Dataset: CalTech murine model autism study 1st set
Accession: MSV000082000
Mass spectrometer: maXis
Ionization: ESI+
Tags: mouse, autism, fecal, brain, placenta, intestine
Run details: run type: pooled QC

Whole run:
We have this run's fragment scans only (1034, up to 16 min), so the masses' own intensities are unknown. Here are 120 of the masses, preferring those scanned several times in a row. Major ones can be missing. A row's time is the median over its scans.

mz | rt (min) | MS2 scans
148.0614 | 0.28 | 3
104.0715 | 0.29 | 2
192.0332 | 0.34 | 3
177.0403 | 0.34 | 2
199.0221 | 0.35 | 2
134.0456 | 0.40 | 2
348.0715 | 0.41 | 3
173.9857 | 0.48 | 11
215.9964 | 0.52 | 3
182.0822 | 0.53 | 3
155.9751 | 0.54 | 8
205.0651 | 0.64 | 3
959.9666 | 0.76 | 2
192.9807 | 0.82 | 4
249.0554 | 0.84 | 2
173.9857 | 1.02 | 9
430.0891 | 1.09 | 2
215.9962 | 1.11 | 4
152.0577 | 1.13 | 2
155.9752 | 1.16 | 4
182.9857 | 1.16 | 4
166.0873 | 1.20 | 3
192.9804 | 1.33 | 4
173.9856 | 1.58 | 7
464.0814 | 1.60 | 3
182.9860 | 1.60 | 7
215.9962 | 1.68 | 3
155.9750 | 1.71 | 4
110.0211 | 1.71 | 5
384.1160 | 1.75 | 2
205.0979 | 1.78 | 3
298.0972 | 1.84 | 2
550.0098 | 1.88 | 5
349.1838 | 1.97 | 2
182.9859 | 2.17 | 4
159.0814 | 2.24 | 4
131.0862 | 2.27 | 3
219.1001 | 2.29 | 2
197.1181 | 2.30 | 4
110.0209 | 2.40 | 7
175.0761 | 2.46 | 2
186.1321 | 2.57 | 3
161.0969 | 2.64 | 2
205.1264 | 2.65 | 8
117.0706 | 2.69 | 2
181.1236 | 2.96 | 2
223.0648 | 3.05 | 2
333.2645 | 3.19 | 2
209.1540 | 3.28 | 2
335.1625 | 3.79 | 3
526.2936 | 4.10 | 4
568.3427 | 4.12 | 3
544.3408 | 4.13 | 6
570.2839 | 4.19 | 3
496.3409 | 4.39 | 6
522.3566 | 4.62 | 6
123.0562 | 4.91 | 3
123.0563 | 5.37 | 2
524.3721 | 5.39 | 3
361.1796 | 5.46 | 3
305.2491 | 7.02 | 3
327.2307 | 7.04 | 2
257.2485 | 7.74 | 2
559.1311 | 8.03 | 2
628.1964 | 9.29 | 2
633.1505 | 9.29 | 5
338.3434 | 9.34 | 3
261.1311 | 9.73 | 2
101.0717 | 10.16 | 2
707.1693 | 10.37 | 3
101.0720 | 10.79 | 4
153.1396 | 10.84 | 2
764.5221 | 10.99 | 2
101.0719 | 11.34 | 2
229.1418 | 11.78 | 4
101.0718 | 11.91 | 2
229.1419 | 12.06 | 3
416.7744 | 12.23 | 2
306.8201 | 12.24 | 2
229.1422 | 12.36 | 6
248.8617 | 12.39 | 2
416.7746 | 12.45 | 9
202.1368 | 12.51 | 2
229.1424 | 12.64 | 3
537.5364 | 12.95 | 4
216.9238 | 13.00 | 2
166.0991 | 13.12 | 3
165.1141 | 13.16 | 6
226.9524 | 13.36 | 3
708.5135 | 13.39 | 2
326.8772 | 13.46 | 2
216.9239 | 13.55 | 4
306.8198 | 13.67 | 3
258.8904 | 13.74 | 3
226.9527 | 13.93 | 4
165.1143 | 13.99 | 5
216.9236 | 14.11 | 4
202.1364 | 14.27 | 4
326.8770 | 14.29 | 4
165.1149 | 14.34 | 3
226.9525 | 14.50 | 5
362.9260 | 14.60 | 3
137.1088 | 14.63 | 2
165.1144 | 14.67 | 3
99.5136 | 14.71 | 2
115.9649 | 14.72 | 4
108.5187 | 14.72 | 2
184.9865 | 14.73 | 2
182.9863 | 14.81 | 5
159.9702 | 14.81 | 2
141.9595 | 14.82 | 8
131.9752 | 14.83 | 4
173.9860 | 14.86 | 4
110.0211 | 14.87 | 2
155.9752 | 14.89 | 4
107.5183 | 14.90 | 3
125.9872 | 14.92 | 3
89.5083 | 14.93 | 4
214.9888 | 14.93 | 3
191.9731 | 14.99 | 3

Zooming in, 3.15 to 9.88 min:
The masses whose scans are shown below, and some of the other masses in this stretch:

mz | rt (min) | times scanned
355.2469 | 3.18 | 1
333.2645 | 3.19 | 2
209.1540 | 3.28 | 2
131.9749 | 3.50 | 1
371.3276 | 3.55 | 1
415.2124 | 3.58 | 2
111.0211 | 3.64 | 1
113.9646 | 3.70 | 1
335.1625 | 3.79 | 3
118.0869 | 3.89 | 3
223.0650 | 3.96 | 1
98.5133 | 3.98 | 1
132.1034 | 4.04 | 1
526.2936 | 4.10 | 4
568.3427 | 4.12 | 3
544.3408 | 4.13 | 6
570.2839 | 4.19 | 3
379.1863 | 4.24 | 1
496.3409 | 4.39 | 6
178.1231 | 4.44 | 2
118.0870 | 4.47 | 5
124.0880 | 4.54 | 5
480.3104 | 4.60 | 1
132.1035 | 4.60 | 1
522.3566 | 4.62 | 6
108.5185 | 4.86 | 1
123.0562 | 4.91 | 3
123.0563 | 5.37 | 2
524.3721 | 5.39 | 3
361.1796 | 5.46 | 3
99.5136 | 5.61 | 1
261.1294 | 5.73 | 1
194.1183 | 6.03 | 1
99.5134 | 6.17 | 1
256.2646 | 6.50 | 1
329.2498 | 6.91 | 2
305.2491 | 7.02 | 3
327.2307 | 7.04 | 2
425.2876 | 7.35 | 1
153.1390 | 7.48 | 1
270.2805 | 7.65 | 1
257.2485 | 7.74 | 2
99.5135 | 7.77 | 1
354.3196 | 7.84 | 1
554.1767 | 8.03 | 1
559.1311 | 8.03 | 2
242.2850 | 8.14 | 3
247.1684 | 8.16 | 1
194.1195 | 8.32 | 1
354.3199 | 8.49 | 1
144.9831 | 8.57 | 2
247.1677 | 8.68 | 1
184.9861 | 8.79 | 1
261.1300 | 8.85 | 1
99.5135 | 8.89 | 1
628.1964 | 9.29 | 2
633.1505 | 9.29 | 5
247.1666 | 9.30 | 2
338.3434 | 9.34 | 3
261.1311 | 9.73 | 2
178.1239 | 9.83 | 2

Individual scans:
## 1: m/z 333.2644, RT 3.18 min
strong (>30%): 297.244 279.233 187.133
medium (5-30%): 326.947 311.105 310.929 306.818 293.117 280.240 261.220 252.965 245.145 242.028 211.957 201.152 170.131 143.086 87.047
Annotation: Best ion formula, uncertain: C18H37O5+.

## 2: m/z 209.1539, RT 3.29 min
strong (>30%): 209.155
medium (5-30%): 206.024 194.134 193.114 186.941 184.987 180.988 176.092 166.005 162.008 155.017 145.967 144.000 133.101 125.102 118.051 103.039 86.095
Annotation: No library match. No formula scored well.

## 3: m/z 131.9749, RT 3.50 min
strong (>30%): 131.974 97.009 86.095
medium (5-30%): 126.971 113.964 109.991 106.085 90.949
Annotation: Probably not a sample metabolite as such: iron adduct ion, FeC2H6NO2+.

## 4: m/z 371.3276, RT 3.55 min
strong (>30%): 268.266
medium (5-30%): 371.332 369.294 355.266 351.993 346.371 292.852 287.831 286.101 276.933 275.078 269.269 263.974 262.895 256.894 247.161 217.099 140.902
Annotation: Best ion formula, uncertain: C21H43N2O3+. A better scan would help confirm this.

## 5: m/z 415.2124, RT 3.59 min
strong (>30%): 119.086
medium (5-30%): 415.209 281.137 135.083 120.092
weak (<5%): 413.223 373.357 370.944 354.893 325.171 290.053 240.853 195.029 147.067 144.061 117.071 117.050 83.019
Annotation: Best ion formula, uncertain: C24H31O6+.
Annotated peaks: 117.071: C9H9+ | 119.086: C9H11+ | 195.029: C9H7O5+ | 281.137: C15H21O5+ | 415.209: C24H31O6+ precursor

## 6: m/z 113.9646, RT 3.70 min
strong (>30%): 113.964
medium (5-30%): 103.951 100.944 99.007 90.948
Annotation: Probably not a sample metabolite as such: iron adduct ion, FeC2H4NO+. A better scan would help confirm this.

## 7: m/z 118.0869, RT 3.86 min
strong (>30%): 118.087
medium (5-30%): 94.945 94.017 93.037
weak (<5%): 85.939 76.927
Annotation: Best ion formula, uncertain: C5H12NO2+. A better scan would help confirm this.

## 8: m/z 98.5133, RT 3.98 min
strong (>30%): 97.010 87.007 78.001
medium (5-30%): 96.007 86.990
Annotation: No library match. No formula scored well.

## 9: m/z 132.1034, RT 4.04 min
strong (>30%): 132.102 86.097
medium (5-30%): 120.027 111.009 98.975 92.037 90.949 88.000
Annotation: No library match. No formula scored well. Mass differences fit CH2O2 to 86.097.

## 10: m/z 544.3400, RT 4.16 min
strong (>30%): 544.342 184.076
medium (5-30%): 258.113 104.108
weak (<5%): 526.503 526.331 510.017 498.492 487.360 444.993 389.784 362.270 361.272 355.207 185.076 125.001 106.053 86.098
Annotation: Tentatively the lipid LPC 20:4 (C28H50NO7P, [M+H]+).
Annotated peaks: 104.108: C5H14NO+ | 184.076: C12H10NO+ | 258.113: C15H16NO3+ | 361.272: C23H37O3+ | 362.270: C22H36NO3+ | 526.331: C28H49NO6P+ (H2O lost) | 544.342: C28H51NO7P+ precursor

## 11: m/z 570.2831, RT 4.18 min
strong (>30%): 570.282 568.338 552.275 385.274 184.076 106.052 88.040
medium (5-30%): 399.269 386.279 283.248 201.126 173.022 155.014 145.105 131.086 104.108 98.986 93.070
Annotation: Tentatively the lipid LPS 22:6 (C28H44NO9P, [M+H]+).
Annotated peaks: 88.040: C3H6NO2+ | 93.070: C7H9+ | 184.076: C12H10NO+ | 201.126: C14H17O+ | 385.274: C25H37O3+ | 570.282: C28H45NO9P+ precursor

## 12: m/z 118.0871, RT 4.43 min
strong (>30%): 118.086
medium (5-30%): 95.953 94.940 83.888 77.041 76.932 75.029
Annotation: Best ion formula, uncertain: C5H12NO2+. A better scan would help confirm this.

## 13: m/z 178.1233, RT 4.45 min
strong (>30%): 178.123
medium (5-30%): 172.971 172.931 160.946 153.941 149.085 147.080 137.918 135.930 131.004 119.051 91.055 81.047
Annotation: Best ion formula, uncertain: C11H16NO+. A better scan would help confirm this.

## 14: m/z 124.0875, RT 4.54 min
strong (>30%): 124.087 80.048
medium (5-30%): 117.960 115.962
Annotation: Best ion formula, uncertain: C6H10N3+. A better scan would help confirm this.

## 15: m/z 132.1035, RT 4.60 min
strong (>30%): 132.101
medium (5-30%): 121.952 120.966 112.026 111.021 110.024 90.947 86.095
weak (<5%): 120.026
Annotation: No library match. No formula scored well.

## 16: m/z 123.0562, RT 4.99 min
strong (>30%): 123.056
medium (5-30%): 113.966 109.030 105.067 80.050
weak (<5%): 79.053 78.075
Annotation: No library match. No formula scored well. Mass differences fit HNCO to 80.050.

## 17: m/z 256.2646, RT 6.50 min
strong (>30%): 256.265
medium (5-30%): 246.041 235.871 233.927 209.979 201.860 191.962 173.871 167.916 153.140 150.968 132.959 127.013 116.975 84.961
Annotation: Best ion formula, uncertain: C16H34NO+. A better scan would help confirm this.

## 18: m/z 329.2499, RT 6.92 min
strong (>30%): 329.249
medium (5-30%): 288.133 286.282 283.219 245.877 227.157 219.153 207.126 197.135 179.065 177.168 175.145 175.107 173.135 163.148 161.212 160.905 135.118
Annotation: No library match. No formula scored well.

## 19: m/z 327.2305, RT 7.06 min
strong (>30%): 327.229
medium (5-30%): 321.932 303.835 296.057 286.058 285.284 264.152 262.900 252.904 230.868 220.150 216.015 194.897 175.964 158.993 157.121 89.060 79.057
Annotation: Best ion formula, uncertain: C20H32NaO2+. This ion alone may not settle the call.

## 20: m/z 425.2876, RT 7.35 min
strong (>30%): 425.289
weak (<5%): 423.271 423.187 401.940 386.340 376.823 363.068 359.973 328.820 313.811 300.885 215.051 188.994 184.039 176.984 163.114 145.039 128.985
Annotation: Ion formula C22H42NaO6+; adduct and structure open. This ion alone may not settle the call.

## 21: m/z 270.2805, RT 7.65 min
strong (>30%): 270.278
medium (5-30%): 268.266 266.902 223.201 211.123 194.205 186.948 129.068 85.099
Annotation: Best ion formula, uncertain: C17H36NO+. A better scan would help confirm this.

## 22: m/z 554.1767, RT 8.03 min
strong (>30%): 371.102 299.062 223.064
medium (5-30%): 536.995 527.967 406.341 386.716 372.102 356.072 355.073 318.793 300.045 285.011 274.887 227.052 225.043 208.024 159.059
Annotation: Likely siloxane background ion. A better scan would help confirm this.

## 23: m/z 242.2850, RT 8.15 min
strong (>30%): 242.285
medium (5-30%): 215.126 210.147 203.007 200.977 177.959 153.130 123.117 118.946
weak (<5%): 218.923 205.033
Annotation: Best ion formula, uncertain: C16H36N+. A better scan would help confirm this.

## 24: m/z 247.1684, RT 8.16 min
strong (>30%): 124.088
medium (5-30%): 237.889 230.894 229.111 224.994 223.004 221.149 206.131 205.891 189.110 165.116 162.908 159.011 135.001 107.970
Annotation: Best ion formula, uncertain: C16H23O2+.

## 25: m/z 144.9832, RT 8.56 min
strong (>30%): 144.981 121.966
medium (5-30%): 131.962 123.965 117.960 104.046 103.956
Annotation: Likely inorganic or metal-containing ion.

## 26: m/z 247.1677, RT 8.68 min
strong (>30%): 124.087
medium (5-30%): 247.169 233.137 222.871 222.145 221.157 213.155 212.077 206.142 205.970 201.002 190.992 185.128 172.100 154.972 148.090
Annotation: Best ion formula, uncertain: C12H19N6+. A better scan would help confirm this.

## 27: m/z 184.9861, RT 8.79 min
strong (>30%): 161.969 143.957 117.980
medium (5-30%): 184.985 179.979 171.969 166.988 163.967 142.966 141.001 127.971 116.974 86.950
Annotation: Likely inorganic or metal-containing ion.

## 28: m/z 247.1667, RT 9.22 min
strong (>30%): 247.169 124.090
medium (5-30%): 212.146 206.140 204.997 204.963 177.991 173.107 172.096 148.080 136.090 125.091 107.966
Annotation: Best ion formula, uncertain: C12H19N6+. A better scan would help confirm this. Much of the strong signal is not assigned to this ion.

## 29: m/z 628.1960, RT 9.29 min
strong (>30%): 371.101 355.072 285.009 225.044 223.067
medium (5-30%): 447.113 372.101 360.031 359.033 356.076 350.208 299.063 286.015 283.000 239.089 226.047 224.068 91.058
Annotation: Likely siloxane background ion. A better scan would help confirm this.

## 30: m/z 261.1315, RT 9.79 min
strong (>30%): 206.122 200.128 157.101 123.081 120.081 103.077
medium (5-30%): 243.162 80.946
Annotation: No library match. No formula scored well.

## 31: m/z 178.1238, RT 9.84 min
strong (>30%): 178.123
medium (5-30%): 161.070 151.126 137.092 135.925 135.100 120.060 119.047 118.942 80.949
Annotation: Best ion formula, uncertain: C11H16NO+. A better scan would help confirm this.

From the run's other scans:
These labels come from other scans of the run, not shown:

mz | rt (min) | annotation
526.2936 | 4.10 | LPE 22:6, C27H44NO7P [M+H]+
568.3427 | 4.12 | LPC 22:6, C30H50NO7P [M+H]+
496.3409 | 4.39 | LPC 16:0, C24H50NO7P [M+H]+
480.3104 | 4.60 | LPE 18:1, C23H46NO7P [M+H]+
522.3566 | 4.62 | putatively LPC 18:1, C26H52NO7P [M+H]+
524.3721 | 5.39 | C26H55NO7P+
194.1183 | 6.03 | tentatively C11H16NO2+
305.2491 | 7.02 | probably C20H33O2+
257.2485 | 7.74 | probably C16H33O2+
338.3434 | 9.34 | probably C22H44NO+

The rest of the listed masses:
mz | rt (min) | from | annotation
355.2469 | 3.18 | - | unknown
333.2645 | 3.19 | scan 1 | tentatively C18H37O5+
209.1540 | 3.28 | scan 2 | unknown
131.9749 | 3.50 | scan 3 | probably an iron adduct ion
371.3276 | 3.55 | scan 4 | tentatively C21H43N2O3+
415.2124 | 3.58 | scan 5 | tentatively C24H31O6+
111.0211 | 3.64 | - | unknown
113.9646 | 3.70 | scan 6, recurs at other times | probably an iron adduct ion (perhaps background, or a peak's tail)
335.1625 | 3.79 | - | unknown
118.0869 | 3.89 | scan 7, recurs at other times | tentatively C5H12NO2+ (perhaps background, or a peak's tail)
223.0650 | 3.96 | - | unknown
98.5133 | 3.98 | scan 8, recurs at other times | unknown (perhaps background, or a peak's tail)
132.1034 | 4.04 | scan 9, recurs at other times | unknown (perhaps background, or a peak's tail)
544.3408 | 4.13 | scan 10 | tentatively LPC 20:4, C28H50NO7P [M+H]+
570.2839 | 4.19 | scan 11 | tentatively LPS 22:6, C28H44NO9P [M+H]+
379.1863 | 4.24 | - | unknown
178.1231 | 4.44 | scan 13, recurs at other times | tentatively C11H16NO+ (perhaps background, or a peak's tail)
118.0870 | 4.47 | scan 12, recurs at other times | tentatively C5H12NO2+ (perhaps background, or a peak's tail)
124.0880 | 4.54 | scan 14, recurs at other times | tentatively C6H10N3+ (perhaps background, or a peak's tail)
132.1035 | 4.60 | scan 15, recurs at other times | unknown (perhaps background, or a peak's tail)
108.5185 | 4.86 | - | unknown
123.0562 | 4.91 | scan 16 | unknown
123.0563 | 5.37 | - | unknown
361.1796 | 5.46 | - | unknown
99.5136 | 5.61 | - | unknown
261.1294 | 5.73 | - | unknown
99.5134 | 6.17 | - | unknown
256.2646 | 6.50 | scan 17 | tentatively C16H34NO+
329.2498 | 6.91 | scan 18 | unknown
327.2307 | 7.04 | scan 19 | tentatively C20H32NaO2+
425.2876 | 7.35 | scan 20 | probably C22H42NaO6+
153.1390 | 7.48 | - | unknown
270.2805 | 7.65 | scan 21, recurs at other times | tentatively C17H36NO+ (perhaps background, or a peak's tail)
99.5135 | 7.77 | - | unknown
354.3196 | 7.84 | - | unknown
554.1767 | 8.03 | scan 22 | probably a siloxane background ion
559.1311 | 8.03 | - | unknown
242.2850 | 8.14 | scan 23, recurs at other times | tentatively C16H36N+ (perhaps background, or a peak's tail)
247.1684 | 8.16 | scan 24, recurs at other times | tentatively C16H23O2+ (perhaps background, or a peak's tail)
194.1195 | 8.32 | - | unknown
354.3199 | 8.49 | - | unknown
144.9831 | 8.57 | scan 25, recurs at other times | probably an inorganic or metal-containing ion (perhaps background, or a peak's tail)
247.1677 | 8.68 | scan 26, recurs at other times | tentatively C12H19N6+ (perhaps background, or a peak's tail)
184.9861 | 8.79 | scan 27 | probably an inorganic or metal-containing ion
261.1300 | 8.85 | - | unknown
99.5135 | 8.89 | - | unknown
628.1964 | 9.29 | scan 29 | probably a siloxane background ion
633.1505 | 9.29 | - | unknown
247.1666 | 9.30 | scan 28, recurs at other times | tentatively C12H19N6+ (the spectrum may be mixed) (perhaps background, or a peak's tail)
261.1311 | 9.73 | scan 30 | unknown
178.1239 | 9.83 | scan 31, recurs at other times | tentatively C11H16NO+ (perhaps background, or a peak's tail)